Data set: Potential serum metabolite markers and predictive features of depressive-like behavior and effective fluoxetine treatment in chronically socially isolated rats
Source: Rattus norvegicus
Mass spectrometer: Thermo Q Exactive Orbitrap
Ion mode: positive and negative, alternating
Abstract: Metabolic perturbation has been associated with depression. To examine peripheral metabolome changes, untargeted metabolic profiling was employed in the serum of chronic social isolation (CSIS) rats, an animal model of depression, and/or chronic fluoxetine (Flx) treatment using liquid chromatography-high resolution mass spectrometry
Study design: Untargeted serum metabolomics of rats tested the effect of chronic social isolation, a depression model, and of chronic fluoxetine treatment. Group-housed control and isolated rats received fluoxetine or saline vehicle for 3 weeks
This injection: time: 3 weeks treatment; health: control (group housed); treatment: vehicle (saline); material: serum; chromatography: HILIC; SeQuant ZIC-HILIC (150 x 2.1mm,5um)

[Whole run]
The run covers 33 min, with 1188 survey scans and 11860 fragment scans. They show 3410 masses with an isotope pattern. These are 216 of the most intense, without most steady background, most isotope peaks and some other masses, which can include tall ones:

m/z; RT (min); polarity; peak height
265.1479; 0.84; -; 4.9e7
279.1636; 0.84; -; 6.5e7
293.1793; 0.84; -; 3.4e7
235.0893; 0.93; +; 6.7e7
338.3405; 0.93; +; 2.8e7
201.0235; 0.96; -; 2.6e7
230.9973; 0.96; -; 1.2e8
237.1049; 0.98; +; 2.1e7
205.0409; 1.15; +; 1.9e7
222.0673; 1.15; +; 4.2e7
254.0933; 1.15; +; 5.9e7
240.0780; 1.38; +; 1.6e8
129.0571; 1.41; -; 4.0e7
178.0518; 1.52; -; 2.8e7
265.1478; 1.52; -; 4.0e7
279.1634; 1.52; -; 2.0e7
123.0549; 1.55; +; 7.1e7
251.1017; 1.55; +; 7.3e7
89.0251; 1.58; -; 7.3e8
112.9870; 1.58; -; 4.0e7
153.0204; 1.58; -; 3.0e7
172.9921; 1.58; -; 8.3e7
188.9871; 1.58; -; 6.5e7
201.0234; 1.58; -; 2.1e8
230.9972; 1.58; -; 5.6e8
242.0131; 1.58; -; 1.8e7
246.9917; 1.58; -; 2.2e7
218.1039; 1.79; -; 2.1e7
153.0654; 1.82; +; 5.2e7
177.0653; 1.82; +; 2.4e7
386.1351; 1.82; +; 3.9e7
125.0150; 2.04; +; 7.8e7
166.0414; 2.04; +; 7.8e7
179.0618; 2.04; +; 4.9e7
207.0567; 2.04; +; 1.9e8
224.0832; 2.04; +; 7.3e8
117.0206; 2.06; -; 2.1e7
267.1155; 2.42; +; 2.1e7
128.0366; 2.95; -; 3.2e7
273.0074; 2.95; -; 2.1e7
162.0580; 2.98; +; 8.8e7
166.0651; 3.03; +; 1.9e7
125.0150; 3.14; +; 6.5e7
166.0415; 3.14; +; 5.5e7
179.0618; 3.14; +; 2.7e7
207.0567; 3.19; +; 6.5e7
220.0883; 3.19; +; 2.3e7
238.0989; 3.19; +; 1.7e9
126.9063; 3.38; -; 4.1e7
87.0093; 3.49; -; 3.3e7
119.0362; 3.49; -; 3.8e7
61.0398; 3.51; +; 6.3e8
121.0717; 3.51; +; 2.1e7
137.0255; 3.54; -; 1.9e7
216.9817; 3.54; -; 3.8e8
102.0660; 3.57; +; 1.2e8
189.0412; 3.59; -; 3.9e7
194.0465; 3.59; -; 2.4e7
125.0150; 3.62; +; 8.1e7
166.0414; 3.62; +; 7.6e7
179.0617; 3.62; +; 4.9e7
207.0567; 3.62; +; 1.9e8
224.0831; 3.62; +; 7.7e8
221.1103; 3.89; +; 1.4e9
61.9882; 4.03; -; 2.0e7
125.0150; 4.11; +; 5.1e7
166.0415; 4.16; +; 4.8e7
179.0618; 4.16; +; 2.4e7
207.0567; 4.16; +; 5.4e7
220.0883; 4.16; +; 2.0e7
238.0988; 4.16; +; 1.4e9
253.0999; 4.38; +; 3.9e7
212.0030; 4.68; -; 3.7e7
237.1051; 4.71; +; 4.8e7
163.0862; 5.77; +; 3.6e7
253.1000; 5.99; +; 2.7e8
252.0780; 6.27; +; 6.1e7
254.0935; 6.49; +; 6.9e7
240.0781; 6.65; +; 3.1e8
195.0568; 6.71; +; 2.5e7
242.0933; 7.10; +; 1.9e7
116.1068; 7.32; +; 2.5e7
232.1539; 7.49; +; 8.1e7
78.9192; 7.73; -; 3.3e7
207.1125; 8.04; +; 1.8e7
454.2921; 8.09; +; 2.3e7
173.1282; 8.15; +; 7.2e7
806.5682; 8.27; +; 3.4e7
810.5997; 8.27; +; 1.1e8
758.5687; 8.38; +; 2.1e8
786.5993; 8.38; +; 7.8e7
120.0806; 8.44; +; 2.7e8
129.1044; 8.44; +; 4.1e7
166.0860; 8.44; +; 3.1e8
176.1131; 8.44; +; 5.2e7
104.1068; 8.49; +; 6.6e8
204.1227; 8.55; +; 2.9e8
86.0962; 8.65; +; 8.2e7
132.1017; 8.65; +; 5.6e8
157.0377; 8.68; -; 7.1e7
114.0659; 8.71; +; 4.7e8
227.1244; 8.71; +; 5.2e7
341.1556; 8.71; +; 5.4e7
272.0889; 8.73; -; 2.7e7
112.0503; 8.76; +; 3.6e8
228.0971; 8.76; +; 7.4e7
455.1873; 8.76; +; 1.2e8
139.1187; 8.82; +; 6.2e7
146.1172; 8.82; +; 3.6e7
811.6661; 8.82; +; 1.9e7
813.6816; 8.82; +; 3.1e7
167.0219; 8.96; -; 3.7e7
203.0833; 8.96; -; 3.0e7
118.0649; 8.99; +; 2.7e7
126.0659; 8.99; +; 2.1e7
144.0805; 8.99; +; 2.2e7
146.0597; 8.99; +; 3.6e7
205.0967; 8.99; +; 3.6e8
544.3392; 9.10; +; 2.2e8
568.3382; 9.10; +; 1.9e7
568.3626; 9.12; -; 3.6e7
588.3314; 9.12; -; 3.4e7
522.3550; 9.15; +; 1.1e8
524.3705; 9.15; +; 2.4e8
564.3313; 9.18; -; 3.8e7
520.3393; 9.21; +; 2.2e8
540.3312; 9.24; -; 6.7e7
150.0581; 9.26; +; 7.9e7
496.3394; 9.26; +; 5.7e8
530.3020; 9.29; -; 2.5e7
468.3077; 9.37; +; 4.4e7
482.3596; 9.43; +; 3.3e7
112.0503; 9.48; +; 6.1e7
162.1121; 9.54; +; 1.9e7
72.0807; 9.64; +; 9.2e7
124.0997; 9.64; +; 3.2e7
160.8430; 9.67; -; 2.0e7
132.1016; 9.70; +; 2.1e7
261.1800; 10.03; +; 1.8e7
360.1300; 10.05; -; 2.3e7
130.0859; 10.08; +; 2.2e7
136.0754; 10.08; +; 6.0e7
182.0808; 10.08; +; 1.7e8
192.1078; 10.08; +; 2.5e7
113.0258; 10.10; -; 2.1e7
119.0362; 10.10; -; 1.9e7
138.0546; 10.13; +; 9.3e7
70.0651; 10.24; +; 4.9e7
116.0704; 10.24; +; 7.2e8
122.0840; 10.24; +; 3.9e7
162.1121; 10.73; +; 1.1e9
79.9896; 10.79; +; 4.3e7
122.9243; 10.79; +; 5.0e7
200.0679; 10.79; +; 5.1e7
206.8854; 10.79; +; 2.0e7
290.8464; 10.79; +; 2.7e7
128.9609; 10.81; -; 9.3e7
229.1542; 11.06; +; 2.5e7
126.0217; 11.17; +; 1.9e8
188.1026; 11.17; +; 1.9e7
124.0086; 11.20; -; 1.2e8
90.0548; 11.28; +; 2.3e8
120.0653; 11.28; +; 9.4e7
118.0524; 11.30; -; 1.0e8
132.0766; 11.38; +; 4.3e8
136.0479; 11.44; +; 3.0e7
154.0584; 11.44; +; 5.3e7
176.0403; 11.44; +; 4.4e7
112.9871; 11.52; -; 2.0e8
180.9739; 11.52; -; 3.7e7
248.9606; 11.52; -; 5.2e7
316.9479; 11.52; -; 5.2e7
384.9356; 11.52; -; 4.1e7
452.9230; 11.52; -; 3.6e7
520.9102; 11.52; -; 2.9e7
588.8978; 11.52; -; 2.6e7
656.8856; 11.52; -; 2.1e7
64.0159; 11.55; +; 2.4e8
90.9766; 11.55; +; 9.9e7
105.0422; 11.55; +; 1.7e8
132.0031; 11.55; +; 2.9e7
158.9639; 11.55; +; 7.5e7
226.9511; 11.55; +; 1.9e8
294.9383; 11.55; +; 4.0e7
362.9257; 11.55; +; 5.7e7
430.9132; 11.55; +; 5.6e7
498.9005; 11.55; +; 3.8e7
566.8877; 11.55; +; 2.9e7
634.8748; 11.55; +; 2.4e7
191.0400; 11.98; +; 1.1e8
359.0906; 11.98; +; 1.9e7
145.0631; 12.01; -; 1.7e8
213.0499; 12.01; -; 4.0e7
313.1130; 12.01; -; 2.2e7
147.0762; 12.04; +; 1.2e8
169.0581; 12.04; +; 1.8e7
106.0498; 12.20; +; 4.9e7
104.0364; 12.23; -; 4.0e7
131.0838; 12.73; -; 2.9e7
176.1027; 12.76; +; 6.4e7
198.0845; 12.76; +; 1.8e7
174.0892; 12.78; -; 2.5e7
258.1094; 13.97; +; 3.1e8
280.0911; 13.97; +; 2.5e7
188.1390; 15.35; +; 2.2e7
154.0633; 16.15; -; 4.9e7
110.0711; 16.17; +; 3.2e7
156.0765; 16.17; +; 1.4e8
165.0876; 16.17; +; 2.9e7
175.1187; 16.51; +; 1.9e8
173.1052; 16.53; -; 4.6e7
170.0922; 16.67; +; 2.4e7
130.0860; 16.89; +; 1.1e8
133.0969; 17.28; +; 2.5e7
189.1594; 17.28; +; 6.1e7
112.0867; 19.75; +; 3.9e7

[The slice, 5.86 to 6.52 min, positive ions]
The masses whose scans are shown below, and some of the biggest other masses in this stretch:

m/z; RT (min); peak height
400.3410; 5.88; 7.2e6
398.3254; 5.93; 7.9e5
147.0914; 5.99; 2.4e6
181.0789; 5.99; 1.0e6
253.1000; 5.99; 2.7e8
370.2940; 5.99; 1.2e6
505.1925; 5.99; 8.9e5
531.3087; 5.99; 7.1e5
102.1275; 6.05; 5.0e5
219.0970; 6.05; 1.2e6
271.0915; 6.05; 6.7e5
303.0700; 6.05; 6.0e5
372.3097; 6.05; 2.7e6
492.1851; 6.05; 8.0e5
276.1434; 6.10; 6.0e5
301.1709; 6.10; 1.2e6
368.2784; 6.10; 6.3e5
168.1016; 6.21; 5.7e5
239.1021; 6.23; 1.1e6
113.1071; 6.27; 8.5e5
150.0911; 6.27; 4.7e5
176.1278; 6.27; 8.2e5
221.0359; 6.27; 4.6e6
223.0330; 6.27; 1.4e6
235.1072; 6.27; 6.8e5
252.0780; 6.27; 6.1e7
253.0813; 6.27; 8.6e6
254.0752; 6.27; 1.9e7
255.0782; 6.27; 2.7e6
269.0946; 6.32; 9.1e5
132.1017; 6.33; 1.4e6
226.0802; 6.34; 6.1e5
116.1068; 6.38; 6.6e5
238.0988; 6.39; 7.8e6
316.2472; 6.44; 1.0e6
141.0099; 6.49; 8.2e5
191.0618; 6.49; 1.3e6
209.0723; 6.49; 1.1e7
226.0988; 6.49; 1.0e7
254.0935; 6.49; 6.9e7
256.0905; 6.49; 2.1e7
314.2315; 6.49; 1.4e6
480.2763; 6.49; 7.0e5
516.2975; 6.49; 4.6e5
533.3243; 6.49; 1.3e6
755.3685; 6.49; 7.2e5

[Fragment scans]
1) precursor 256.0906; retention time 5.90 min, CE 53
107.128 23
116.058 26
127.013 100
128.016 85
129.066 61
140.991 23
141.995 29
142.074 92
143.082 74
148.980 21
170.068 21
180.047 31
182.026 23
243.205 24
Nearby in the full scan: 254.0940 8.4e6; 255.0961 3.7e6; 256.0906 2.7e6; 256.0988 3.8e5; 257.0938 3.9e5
Tentative composition C13H17ClNO2+. What was isolated is the M+2 isotope of that ion.

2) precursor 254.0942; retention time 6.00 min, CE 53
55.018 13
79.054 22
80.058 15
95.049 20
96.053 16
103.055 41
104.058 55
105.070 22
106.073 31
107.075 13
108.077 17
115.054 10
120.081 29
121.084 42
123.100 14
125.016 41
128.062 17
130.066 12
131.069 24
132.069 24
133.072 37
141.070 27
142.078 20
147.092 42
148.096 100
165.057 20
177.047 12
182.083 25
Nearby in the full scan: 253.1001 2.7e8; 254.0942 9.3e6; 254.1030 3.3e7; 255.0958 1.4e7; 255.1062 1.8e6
Unassigned. The spectrum may be mixed.

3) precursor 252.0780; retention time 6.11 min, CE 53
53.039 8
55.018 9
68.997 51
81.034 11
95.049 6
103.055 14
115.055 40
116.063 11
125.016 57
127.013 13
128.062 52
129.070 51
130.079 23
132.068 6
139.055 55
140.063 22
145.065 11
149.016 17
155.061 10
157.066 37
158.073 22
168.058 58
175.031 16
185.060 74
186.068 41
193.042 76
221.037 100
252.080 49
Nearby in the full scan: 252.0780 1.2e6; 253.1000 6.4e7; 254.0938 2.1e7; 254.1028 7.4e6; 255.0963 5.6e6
Ion C13H15ClNO2+, likely [M+H]+ of C13H14ClNO2; structure open.
Peaks: 252.080 precursor; 221.037 C12H10ClO2+; 193.042 C11H10ClO+; 186.068 C9H13ClNO+; 185.060 C9H12ClNO+•; 175.031 C11H8Cl+; 168.058 C9H11ClN+; 157.066 C11H9O+; 149.016 C9H6Cl+; 145.065 C10H9O+; 140.063 C11H8+•; 139.055 C11H7+; 130.079 C10H10+•; 129.070 C10H9+; 128.062 C10H8+•; 125.016 C7H6Cl+; 116.063 C9H8+•; 115.055 C9H7+; 103.055 C8H7+; 95.049 C6H7O+; 81.034 C5H5O+; 68.997 C3HO2+; 55.018 C3H3O+; 53.039 C4H5+

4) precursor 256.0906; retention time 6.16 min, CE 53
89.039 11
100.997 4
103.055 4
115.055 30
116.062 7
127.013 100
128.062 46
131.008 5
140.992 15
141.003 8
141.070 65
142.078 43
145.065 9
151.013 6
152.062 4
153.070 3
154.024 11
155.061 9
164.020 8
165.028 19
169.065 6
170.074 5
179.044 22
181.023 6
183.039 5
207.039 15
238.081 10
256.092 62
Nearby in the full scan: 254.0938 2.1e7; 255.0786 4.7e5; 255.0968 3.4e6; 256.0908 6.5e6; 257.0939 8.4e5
Tentative composition C13H17ClNO2+. What was isolated is the M+2 isotope of that ion.

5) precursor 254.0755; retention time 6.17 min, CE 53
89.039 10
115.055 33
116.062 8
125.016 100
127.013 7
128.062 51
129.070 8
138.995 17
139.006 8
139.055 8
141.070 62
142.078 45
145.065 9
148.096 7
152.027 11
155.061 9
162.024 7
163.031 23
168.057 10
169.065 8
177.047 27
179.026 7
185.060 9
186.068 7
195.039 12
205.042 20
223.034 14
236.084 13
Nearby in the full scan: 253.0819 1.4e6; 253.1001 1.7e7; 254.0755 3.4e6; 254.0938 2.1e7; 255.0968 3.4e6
Reads as calcium adduct ion (CaC10H18N2OS+). The spectrum may be mixed.

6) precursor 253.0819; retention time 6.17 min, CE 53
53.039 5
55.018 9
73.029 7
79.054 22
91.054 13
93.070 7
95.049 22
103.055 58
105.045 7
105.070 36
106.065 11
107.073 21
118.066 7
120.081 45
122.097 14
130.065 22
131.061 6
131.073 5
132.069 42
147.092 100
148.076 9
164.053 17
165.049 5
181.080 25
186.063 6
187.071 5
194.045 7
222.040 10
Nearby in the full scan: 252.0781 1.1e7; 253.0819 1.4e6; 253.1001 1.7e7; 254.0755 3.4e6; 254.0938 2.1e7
Ion C13H15ClNO2+, likely [M+H]+ of C13H14ClNO2; structure open. What was isolated is the M+1 isotope of that ion. The spectrum may be mixed.

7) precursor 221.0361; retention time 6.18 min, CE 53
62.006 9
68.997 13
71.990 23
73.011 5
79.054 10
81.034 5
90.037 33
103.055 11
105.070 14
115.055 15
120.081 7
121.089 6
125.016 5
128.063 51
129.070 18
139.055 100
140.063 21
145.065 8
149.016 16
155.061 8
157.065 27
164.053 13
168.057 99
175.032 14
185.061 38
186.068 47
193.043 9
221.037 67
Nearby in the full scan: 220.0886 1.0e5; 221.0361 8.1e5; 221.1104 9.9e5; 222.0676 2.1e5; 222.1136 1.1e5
Ion C12H10ClO2+, likely [M+H]+ of C12H9ClO2; structure open. Likely class: Benzene and substituted derivatives.
Peaks: 221.037 precursor; 186.068 C12H10O2+•; 185.061 C12H9O2+; 175.032 C11H8Cl+; 168.057 C12H8O+•; 157.065 C11H9O+; 149.016 C9H6Cl+; 145.065 C10H9O+; 140.063 C11H8+•; 139.055 C11H7+; 129.070 C10H9+; 128.063 C10H8+•; 125.016 C7H6Cl+; 115.055 C9H7+; 105.070 C8H9+; 103.055 C8H7+; 81.034 C5H5O+; 79.054 C6H7+; 68.997 C3HO2+

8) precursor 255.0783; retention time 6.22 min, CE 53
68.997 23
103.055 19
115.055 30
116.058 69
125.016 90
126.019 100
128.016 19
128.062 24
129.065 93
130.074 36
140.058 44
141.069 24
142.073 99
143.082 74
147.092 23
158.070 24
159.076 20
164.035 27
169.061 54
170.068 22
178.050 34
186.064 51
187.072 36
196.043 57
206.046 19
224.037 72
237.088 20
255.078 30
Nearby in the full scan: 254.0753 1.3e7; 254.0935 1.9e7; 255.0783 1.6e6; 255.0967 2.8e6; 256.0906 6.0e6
Precursor loses CH5N to 224.037. The spectrum may be mixed.

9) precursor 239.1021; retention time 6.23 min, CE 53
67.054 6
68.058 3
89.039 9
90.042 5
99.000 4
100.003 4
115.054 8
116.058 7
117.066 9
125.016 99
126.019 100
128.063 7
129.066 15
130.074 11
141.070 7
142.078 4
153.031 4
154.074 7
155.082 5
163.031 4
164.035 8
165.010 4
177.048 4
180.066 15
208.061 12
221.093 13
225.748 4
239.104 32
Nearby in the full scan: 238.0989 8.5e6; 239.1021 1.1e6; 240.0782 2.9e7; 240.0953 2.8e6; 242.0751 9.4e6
Composition C13H17ClNO+; not identified further. What was isolated is the M+1 isotope of that ion.

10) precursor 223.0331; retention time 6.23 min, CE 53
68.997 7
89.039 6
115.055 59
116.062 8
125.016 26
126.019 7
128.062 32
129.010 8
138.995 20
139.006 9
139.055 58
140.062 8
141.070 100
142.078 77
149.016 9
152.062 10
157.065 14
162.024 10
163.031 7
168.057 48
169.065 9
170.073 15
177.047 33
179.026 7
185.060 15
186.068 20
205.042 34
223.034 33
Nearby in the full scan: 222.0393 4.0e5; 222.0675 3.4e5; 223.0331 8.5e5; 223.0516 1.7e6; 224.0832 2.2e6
Ion C12H10ClO2+, likely [M+H]+ of C12H9ClO2; structure open. What was isolated is the M+2 isotope of that ion. The spectrum may be mixed.

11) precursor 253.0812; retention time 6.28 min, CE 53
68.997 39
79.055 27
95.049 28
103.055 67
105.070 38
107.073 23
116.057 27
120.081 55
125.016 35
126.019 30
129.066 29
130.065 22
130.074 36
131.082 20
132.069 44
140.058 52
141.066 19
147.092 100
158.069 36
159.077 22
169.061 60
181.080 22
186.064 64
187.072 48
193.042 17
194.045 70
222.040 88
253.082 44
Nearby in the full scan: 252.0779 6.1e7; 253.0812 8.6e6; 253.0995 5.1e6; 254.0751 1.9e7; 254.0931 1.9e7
Tentative composition C13H15ClNO2+. What was isolated is the M+1 isotope of that ion.

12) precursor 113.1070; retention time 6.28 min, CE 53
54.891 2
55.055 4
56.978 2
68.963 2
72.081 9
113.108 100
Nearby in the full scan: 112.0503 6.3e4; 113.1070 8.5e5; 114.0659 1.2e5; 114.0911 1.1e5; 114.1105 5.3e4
Composition C6H13N2+; not identified further.
Peaks: 113.108 precursor; 72.081 C4H10N+; 55.055 C4H7+

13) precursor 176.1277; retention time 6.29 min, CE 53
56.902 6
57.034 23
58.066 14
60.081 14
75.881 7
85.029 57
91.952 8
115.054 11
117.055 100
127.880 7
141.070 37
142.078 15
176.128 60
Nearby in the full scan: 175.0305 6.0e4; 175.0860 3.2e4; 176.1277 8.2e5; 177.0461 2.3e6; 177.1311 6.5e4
[M]+ of C8H18NO3; best candidate, uncertain: [(2R)-2-hydroxy-4-methoxy-4-oxobutyl]-trimethylazanium, COC(=O)CC(O)C[N+](C)(C)C.
Peaks: 176.128 precursor; 117.055 C5H9O3+; 85.029 C4H5O2+; 60.081 C3H10N+; 58.066 C3H8N+; 57.034 C3H5O+
Ranked candidates for C8H18NO3 [M]+: [(2R)-2-hydroxy-4-methoxy-4-oxobutyl]-trimethylazanium, COC(=O)CC(O)C[N+](C)(C)C (0.54); none of these (0.46)

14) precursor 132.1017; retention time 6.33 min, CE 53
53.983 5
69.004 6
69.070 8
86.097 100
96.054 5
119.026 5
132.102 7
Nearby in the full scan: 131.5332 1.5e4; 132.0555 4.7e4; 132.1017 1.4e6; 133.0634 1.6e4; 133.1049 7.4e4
Ion C6H14NO2+, likely [M+H]+ of C6H13NO2; structure open. Likely class: Carboxylic acids and derivatives.
Peaks: 132.102 precursor; 86.097 C5H12N+; 69.070 C5H9+
Ranked candidates for C6H13NO2 [M+H]+: Leucine, CC(C)CC(N)C(=O)O (0.32); Norleucine, CCCCC(N)C(=O)O (0.06); none of these (0.62)

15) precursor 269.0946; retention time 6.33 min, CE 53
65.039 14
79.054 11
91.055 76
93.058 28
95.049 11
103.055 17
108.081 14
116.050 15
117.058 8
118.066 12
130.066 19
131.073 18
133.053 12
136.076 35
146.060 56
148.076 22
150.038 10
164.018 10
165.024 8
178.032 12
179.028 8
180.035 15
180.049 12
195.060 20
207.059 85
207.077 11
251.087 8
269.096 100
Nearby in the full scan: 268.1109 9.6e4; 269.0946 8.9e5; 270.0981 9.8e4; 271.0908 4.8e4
Tentative composition C12H17N2O3S+.
Peaks: 269.096 precursor; 251.087 C12H15N2O2S+; 207.077 C10H11N2O3+; 207.059 C10H11N2OS+; 195.060 C9H11N2OS+; 180.049 C9H10NOS+; 180.035 C8H8N2OS+•; 179.028 C8H7N2OS+; 178.032 C9H8NOS+; 164.018 C8H6NOS+; 150.038 C8H8NS+; 148.076 C9H10NO+; 146.060 C9H8NO+; 136.076 C8H10NO+; 133.053 C8H7NO+•; 131.073 C9H9N+•; 130.066 C9H8N+; 118.066 C8H8N+; 116.050 C8H6N+; 108.081 C7H10N+; 103.055 C8H7+; 95.049 C6H7O+; 93.058 C6H7N+•; 91.055 C7H7+; 79.054 C6H7+; 65.039 C5H5+

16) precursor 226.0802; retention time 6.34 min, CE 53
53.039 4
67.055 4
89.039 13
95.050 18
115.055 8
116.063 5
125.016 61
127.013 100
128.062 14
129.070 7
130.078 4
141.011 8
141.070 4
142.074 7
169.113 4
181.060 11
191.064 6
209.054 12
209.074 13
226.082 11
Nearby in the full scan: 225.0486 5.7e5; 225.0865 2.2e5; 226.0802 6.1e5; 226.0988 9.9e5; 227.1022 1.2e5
Composition C12H15ClNO+; not identified further. What was isolated is the M+2 isotope of that ion. The spectrum may be mixed.

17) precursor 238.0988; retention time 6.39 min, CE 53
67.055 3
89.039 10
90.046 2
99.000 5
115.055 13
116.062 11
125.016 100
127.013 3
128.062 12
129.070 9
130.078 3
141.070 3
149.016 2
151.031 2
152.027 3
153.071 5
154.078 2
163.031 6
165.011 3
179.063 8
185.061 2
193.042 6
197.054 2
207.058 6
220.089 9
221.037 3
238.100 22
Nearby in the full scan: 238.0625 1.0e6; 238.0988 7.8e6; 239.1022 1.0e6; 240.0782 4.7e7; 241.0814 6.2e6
C13H16ClNO, [M+H]+: Ketamine or an isomer (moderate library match). CNC1(c2ccccc2Cl)CCCCC1=O.
Peaks: 238.100 precursor; 165.011 C9H6ClO+; 163.031 C10H8Cl+; 152.027 C8H7ClN+; 151.031 C9H8Cl+; 149.016 C9H6Cl+; 141.070 C11H9+; 129.070 C10H9+; 128.062 C10H8+•; 125.016 C7H6Cl+; 116.062 C9H8+•; 115.055 C9H7+; 99.000 C5H4Cl+; 89.039 C7H5+; 67.055 C5H7+

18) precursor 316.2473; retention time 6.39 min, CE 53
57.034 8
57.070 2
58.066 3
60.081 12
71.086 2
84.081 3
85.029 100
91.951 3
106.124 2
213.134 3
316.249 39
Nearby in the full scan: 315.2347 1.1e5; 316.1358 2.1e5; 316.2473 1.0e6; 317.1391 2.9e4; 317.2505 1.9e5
[M+H]+ of CAR 10:0, C17H33NO4; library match, given at the level the spectrum supports. The spectrum gives chain length, not branching or attachment site. Compound class: acylcarnitine.
Peaks: 316.249 precursor; 85.029 C4H5O2+; 84.081 C5H10N+; 71.086 C5H11+; 60.081 C3H10N+; 58.066 C3H8N+; 57.070 C4H9+; 57.034 C3H5O+

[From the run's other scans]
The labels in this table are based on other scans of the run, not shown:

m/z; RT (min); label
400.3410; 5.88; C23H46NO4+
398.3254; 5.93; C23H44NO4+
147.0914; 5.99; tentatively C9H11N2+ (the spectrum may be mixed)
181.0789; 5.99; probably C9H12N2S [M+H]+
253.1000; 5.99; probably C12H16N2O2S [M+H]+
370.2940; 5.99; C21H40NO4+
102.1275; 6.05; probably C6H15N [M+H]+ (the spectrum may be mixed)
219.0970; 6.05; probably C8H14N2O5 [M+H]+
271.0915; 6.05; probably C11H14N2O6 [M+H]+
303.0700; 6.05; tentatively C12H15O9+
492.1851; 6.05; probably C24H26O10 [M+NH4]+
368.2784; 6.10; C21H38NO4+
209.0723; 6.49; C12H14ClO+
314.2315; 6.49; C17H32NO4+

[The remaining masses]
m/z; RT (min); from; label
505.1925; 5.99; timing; probably [2M+H]+ of the molecule that gives 253.1000 (C12H16N2O2S)
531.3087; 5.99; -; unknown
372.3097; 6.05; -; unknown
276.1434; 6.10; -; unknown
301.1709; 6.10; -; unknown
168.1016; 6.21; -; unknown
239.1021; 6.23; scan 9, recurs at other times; perhaps an isotope peak of C13H17ClNO+ (perhaps background, or a peak's tail)
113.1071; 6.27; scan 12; C6H13N2+
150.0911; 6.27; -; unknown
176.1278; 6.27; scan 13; tentatively [(2R)-2-hydroxy-4-methoxy-4-oxobutyl]-trimethylazanium, C8H18NO3 [M]+
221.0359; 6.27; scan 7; probably C12H9ClO2 [M+H]+
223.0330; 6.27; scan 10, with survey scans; probably an isotope peak of 221.0359
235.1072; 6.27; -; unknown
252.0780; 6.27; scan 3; probably C13H14ClNO2 [M+H]+
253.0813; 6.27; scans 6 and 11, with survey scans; probably an isotope peak of 252.0780
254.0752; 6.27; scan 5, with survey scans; probably an isotope peak of 252.0780
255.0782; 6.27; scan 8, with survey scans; probably an isotope peak of 252.0780
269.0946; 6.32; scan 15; tentatively C12H17N2O3S+
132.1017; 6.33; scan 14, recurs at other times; probably C6H13NO2 [M+H]+ (perhaps background, or a peak's tail)
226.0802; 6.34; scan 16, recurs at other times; perhaps an isotope peak of C12H15ClNO+ (perhaps background, or a peak's tail)
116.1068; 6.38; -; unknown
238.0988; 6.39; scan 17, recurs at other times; tentatively Ketamine or an isomer, C13H16ClNO [M+H]+ (perhaps background, or a peak's tail)
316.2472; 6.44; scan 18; putatively CAR 10:0, C17H33NO4 [M+H]+
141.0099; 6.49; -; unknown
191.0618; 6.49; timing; probably [M+H-H2O]+ of the molecule that gives 209.0723 (C12H13ClO)
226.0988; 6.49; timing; probably [M+NH4]+ of the molecule that gives 209.0723 (C12H13ClO)
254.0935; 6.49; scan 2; unknown
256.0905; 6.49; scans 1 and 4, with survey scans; probably an isotope peak of 254.0935
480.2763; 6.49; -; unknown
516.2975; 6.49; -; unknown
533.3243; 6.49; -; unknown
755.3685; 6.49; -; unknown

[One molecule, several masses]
- At 5.99 min, 2 masses probably come from one molecule, C12H16N2O2S: 253.1000 [M+H]+ and 505.1925 [2M+H]+.
- At 6.49 min, 3 masses probably come from one molecule, C12H13ClO: 209.0723 [M+H]+, 226.0988 [M+NH4]+ and 191.0618 [M+H-H2O]+.